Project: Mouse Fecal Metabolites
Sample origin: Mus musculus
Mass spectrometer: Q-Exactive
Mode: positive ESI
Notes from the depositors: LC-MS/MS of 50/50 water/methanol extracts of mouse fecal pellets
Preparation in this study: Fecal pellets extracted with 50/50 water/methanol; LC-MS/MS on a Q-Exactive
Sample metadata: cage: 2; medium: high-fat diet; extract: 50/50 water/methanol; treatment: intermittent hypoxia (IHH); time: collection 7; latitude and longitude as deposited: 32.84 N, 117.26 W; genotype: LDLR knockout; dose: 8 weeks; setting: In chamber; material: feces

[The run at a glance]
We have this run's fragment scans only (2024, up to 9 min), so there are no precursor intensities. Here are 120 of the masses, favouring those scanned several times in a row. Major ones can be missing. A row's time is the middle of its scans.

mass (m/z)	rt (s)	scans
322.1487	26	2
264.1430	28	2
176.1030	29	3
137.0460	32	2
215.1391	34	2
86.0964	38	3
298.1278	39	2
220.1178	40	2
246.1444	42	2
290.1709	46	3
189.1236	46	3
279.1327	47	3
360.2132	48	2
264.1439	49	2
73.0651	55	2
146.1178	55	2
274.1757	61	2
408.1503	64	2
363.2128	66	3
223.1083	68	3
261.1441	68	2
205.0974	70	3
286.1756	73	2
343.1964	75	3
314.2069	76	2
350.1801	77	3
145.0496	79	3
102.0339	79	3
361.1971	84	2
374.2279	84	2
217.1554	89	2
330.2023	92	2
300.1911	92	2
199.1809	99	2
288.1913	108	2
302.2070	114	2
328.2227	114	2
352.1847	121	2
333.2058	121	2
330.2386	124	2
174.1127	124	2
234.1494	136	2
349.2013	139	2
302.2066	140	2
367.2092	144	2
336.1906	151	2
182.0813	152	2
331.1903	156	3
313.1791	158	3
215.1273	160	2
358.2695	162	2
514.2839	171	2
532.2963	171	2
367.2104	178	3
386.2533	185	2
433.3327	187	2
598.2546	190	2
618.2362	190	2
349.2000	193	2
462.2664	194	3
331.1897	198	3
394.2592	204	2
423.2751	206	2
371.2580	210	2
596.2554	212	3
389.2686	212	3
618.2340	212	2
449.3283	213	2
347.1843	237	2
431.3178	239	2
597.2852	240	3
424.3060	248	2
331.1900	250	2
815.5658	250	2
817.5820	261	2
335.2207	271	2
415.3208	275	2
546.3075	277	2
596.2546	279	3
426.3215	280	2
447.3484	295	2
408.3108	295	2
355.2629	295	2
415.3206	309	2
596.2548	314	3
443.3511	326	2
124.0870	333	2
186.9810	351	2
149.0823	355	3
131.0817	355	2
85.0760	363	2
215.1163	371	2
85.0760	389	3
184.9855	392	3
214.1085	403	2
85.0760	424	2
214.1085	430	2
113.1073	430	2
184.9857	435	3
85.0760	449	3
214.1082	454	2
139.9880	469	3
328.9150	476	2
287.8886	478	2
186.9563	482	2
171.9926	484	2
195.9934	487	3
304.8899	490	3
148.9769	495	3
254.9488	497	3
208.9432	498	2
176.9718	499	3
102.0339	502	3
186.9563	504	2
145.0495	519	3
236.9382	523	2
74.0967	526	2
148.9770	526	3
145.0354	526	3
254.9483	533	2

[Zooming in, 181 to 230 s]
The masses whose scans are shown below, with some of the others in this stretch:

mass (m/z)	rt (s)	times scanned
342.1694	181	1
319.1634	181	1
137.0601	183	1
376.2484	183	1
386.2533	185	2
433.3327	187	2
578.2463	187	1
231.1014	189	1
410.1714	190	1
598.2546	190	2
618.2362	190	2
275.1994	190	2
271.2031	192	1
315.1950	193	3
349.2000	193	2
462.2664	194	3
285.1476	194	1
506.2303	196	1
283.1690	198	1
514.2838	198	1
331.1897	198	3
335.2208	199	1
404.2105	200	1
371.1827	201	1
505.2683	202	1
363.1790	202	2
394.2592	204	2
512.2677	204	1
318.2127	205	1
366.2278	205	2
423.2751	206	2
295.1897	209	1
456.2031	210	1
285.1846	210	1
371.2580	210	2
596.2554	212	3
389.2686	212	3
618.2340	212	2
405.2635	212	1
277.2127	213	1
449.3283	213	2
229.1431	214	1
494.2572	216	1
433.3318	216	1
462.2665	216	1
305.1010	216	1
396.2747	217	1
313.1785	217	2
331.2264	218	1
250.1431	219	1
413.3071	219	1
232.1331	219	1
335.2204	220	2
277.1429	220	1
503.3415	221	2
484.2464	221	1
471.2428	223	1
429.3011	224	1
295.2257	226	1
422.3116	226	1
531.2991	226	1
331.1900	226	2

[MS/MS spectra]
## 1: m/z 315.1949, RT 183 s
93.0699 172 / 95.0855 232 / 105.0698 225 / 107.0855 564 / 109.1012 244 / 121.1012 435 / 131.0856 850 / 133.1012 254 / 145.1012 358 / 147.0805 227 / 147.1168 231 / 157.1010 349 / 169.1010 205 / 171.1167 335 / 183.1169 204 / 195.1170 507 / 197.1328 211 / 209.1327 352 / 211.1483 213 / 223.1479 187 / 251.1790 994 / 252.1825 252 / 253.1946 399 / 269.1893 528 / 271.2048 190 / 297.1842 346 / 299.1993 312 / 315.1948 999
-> Assigned ions: 269.1893 C19H25O+, 251.1790 C19H23+, 131.0856 C10H11+, 107.0855 C8H11+. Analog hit: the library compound | CC1(C(=O)O)CCCC2(C)C1CCC13CC(CCC21)C1(CO)OC31 | [M+H-H2O]+ | delta -2.0157 | -H2. (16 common, 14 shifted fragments) Ion formula C20H27O3+. The link is tentative.

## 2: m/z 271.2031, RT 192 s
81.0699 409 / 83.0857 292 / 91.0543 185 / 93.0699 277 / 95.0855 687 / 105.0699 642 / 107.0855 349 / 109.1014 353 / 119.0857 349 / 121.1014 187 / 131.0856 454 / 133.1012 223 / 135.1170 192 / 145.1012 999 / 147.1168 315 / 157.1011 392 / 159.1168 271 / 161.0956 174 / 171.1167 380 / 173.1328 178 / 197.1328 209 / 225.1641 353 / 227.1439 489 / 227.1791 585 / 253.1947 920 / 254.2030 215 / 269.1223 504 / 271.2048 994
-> Fragments: 253.1947 C19H25+, 145.1012 C11H13+, 95.0855 C7H11+. Ion formula C19H27O+; adduct and structure open.

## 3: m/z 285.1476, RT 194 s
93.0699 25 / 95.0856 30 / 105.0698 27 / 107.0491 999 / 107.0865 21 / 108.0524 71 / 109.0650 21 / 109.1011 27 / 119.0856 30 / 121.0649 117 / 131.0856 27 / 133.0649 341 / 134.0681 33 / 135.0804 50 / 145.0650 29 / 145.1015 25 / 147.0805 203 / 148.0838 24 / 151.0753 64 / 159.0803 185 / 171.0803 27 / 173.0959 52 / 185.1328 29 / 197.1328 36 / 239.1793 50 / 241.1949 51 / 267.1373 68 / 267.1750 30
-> Peaks explained: 147.0805 C10H11O+, 133.0649 C9H9O+, 107.0491 C7H7O+. Ion formula C18H21O3+; adduct and structure open.

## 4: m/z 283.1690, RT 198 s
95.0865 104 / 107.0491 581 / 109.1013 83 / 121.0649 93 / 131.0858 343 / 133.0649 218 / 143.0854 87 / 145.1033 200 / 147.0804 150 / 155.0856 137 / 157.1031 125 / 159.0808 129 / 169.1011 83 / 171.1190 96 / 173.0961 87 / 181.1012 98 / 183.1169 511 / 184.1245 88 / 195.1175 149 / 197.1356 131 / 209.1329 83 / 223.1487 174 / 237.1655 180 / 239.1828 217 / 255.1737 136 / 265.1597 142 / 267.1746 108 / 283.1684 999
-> Assigned product ions: 183.1169 C14H15+, 107.0491 C7H7O+. Ion formula C19H23O2+; adduct and structure open.

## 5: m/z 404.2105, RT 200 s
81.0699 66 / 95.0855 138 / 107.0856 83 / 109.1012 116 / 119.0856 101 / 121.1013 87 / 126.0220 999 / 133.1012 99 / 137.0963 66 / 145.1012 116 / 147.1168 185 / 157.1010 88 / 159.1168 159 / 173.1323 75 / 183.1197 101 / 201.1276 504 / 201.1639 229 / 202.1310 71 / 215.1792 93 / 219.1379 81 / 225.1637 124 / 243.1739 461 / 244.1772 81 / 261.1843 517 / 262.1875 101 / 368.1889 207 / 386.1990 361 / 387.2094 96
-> Losses from the precursor: H2O to 386.1990, 2 H2O to 368.1889. Assigned ions: 261.1843 C17H25O2+, 243.1739 C17H23O+, 201.1276 C14H17O+, 126.0220 C2H8NO3S+. Tentative composition C19H34NO6S+.

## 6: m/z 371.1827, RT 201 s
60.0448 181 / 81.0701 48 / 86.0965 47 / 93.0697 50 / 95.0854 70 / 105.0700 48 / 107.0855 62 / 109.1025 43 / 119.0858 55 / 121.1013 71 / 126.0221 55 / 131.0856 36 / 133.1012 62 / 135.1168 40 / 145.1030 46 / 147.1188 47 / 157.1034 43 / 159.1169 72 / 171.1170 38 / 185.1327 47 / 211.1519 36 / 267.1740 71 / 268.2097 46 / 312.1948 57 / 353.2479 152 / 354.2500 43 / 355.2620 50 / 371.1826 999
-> Low-mass fragments fit 159.1169 C12H15+, 121.1013 C9H13+, 107.0855 C8H11+, 95.0854 C7H11+, 60.0448 C2H6NO+. No confident formula. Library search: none.

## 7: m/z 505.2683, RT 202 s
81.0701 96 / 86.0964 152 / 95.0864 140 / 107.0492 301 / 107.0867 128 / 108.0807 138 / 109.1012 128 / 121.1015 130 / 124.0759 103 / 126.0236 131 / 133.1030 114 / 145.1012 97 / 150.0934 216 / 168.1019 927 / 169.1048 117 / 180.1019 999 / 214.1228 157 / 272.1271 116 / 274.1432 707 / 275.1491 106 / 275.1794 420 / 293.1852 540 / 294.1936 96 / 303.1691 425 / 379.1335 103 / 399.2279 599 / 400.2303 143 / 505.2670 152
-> Tentative composition C30H37N2O5+. A better scan would help confirm this.

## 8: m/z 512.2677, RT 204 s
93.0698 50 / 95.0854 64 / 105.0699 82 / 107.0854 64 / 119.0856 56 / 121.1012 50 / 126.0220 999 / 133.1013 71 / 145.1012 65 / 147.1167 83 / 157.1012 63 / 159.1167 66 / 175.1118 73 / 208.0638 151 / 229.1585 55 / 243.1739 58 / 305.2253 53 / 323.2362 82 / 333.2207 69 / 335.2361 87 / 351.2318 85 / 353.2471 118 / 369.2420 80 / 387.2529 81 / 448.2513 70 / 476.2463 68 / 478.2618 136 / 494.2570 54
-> Fragments: 353.2471 C24H33O2+, 351.2318 C24H31O2+, 335.2361 C24H31O+, 208.0638 C7H14NO4S+, 147.1167 C11H15+, 126.0220 C2H8NO3S+. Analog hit: a known compound | CC(CCC(=O)NCCS(=O)(=O)O)C1CCC2C3C=CC4CC(=O)CCC4(C)C3CC(O)C12C | [M+H]+ | delta +15.9949 | +O. 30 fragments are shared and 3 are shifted. Likely C26H41NO7S, observed as [M+H]+. The scaffold is a hypothesis.

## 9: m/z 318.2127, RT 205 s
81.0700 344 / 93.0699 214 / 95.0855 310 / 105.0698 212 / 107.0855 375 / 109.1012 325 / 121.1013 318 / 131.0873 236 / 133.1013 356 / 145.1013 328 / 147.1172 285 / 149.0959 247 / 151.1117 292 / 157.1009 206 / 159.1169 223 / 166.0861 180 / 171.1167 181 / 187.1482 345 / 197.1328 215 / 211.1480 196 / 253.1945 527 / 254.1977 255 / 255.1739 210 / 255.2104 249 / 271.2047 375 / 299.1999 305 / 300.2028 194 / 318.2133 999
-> Losses from the precursor: H2O to 300.2028. Tentative composition C20H29O3+. What was isolated is the M+1 isotope of that ion.

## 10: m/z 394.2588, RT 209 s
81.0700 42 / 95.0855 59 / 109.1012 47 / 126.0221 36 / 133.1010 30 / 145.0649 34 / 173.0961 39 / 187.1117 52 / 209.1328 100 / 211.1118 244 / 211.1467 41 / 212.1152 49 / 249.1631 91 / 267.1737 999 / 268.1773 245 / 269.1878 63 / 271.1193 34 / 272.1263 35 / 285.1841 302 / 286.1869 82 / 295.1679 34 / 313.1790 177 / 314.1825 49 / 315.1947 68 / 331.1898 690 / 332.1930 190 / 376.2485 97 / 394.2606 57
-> Ion formula C22H36NO5+; adduct and structure open. Likely class: Prenol lipids.

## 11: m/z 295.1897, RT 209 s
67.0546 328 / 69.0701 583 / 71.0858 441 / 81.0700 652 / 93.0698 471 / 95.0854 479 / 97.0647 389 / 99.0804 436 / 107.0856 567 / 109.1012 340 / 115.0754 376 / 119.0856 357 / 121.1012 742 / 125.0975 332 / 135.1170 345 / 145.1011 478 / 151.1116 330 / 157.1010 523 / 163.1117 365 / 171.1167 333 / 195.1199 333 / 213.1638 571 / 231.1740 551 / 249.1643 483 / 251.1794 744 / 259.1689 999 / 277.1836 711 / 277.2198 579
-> Losses from the precursor: 2 H2O to 259.1689, CH2O2 + H2O to 231.1740. Peaks explained: 259.1689 C17H23O2+, 121.1012 C9H13+, 81.0700 C6H9+. C17H27O4+; most likely C17H26O4 as [M+H]+. No structure assigned.

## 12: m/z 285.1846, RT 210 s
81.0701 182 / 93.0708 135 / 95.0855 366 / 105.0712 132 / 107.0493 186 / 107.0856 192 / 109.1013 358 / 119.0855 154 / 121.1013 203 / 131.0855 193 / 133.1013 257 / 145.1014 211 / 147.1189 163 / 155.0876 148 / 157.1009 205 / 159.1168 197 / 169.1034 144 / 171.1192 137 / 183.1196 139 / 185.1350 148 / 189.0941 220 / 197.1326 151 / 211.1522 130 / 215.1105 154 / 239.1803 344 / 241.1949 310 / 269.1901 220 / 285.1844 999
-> Peaks explained: 241.1949 C18H25+, 239.1803 C18H23+, 145.1014 C11H13+, 133.1013 C10H13+, 109.1013 C8H13+, 95.0855 C7H11+. Ion formula C19H25O2+; adduct and structure open.

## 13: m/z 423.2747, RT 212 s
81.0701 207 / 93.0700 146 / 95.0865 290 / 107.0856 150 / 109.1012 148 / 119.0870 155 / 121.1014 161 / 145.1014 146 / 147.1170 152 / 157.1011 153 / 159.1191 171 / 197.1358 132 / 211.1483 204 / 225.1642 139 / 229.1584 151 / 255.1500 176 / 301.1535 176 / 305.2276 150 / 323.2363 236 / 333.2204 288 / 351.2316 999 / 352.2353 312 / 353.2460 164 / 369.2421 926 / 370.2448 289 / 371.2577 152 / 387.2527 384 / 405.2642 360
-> Peaks explained: 387.2527 C24H35O4+, 369.2421 C24H33O3+, 351.2316 C24H31O2+. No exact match. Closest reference: 3-alpha-7-beta-12-keto, CC(CCC(=O)O)C1CCC2C3C(O)CC4CC(O)CCC4(C)C3CC(=O)C12C ([M+H]+ 407.2792), shifted by +15.9949 (+O). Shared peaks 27, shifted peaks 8. Likely C24H38O6, observed as [M+H]+. Treat the relationship as a lead only.

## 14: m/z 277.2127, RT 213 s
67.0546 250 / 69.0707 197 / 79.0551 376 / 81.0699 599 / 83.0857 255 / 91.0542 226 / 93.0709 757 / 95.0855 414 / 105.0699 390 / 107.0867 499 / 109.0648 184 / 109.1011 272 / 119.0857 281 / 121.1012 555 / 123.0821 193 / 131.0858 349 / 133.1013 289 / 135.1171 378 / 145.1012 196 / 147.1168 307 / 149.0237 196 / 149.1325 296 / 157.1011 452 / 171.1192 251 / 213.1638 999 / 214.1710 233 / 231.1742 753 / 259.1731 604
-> Low-mass fragments fit 109.1011 C8H13+, 95.0855 C7H11+, 83.0857 C6H11+, 81.0699 C6H9+, 67.0546 C5H7+. No confident formula. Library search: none.

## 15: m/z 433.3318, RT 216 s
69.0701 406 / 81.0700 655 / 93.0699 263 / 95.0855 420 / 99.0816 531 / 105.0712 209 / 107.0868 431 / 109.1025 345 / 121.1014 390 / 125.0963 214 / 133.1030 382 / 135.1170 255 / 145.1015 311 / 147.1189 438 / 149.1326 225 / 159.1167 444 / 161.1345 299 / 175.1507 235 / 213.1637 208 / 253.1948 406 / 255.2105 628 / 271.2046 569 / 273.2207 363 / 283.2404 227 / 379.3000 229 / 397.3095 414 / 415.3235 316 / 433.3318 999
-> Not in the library, but it fragments like 24-oxocholesterol (LMST01010133) (CC(C)C(=O)CCC(C)C1CCC2C3CC=C4CC(O)CCC4(C)C3CCC12C) offset by +31.9898 = +O2. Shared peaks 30, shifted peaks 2. That gives C27H44O4 ([M+H]+). The scaffold is a hypothesis.

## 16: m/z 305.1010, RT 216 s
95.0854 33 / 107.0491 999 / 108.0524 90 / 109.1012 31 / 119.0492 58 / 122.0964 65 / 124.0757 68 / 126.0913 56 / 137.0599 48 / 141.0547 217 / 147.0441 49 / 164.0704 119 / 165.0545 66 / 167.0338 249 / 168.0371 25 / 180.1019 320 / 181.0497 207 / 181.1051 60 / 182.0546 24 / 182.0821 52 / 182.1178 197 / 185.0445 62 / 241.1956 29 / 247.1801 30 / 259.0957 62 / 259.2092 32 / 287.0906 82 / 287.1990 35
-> Assigned ions: 167.0338 C8H7O4+, 107.0491 C7H7O+. C16H17O6+; most likely C16H16O6 as [M+H]+. No structure assigned.
Structure candidates for C16H16O6 [M+H]+, most likely first: COc1cc(O)c(C(=O)C(O)Cc2ccc(O)cc2)c(O)c1: 23%; COc1cc(O)cc(O)c1C(=O)C(O)Cc1ccc(O)cc1: 9%; not listed: 68%

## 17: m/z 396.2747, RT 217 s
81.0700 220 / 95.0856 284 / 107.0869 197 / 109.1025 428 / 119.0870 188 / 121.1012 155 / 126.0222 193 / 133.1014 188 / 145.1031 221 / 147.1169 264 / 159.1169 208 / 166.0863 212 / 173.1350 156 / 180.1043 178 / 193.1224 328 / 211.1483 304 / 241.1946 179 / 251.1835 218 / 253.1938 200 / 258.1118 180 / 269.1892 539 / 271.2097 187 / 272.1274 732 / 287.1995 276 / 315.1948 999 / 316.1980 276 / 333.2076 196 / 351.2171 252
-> Peaks explained: 315.1948 C20H27O3+, 269.1892 C19H25O+, 109.1025 C8H13+. Ion formula C22H38NO5+; adduct and structure open.

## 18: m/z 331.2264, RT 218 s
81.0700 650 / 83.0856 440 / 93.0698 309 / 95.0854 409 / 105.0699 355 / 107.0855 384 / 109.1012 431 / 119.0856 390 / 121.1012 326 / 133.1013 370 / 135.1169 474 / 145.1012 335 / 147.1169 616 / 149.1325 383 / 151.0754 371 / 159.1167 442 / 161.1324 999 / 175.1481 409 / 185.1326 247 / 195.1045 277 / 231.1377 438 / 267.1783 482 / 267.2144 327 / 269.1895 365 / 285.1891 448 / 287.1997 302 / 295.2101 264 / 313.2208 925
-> Low-mass fragments fit 161.1324 C12H17+, 159.1167 C12H15+, 147.1169 C11H15+, 135.1169 C10H15+, 81.0700 C6H9+. No confident formula. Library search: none.

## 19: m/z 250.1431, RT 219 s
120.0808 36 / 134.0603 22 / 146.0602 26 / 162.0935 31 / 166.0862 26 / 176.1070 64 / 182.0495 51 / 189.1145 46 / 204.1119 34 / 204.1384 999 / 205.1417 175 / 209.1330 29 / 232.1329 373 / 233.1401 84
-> Peaks explained: 232.1329 C14H18NO2+, 204.1384 C13H18NO+. Ion formula C14H20NO3+; adduct and structure open.

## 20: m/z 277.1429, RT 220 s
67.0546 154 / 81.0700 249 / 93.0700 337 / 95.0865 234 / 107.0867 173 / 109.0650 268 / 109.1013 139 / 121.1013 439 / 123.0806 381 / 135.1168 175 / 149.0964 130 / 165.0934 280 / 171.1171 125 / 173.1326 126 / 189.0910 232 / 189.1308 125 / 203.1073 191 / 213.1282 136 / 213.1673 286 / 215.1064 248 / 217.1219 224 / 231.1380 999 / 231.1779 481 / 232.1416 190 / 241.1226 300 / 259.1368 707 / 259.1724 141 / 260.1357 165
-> Fragments: 231.1380 C15H19O2+, 123.0806 C8H11O+, 121.1013 C9H13+, 93.0700 C7H9+. Ion formula C16H21O4+; adduct and structure open.
Structure candidates, most likely first: CC1=C(C)C(=O)C(CCC2(C)CCC(=O)O2)=C(C)C1=O as [M+H]+: 17%; Tocopheronic acid, CC1=C(C)C(=O)C(CCC(C)(O)CCC(=O)O)=C(C)C1=O as [M+H-H2O]+: 11%; CC(=CCC1=C(C)C(=O)C(C)=C(C)C1=O)CCC(=O)O as [M+H]+: 9%; not listed: 63%

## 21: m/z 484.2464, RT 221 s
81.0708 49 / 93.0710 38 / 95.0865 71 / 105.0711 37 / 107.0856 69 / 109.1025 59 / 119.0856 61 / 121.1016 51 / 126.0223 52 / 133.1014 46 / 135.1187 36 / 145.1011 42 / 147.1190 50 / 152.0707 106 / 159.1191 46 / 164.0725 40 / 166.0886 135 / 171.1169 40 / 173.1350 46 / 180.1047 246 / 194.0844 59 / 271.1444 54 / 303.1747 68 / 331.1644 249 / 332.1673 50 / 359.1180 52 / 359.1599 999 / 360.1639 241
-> Peaks explained: 359.1599 C19H23N2O5+, 331.1644 C18H23N2O4+, 152.0707 C8H10NO2+, 95.0865 C7H11+. Ion formula C26H34N3O6+; adduct and structure open. Likely class: Tetrapyrroles and derivatives. May be an in-source fragment.

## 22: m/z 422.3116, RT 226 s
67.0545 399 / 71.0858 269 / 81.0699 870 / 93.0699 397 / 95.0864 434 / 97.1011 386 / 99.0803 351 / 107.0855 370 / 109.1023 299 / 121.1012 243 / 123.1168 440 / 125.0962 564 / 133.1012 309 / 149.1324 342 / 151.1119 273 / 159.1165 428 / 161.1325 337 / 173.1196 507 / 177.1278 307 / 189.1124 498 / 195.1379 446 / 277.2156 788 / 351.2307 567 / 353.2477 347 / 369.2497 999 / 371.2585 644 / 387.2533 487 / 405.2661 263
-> Ion formula C21H44NO7+; adduct and structure open. A better scan would help confirm this.

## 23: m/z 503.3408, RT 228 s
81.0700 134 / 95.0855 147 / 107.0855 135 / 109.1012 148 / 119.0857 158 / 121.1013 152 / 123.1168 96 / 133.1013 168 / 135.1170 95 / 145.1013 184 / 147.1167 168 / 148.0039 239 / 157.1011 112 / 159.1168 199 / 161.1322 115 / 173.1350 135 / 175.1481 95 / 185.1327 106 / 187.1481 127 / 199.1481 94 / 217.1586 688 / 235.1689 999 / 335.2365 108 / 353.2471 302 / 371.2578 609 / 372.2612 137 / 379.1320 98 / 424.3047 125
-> Tentative composition C30H47O6+. A better scan would help confirm this.

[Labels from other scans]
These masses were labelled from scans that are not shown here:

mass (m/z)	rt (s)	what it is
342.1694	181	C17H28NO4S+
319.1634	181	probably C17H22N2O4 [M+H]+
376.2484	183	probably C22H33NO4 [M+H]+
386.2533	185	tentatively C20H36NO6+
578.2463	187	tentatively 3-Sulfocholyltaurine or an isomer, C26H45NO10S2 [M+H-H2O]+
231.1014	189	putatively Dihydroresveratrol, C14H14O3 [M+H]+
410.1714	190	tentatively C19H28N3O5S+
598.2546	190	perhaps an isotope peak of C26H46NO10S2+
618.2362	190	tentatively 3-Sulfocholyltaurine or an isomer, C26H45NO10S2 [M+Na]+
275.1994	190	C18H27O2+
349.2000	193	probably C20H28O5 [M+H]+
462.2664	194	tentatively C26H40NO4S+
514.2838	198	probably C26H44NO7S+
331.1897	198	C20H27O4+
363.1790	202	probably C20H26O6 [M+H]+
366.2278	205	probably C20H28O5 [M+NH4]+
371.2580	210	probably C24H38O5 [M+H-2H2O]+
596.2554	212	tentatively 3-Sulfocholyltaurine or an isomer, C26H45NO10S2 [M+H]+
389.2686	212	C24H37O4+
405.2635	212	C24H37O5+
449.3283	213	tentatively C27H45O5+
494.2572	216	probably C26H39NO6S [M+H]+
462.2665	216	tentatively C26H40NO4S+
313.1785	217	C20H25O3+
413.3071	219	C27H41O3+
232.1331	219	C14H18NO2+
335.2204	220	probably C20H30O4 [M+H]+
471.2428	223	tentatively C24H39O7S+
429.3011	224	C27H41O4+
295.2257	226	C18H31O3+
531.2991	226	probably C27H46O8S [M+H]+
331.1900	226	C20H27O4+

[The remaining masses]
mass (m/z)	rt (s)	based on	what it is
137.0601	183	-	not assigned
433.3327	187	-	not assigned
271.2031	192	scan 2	C19H27O+
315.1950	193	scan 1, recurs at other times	C20H27O3+ (perhaps background, or a peak's tail)
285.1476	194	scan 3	C18H21O3+
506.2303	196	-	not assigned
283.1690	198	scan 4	C19H23O2+
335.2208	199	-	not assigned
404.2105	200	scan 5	tentatively C19H34NO6S+
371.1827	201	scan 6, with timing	probably [M+Na]+ of the molecule that gives 366.2278 (C20H28O5)
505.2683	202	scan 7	tentatively C30H37N2O5+
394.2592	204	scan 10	C22H36NO5+
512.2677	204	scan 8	probably C26H41NO7S [M+H]+
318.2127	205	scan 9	perhaps an isotope peak of C20H29O3+
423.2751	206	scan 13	probably C24H38O6 [M+H]+
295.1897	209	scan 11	probably C17H26O4 [M+H]+
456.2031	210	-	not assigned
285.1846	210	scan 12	C19H25O2+
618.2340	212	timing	probably [M+Na]+ of the molecule that gives 596.2554 (tentatively 3-Sulfocholyltaurine or an isomer)
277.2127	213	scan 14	not assigned
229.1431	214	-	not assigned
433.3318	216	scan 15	probably C27H44O4 [M+H]+
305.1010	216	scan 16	probably C16H16O6 [M+H]+
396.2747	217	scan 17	C22H38NO5+
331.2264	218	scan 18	not assigned
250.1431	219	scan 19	C14H20NO3+
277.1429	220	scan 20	C16H21O4+
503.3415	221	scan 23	tentatively C30H47O6+
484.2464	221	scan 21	C26H34N3O6+
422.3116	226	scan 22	probably C21H44NO7+

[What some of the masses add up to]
- At 205 s, 2 masses probably come from one molecule, C20H28O5: 366.2278 [M+NH4]+ and 371.1827 [M+Na]+.
- At 212 s, 2 masses probably come from one molecule, tentatively 3-Sulfocholyltaurine or an isomer (C26H45NO10S2): 596.2554 [M+H]+ and 618.2340 [M+Na]+.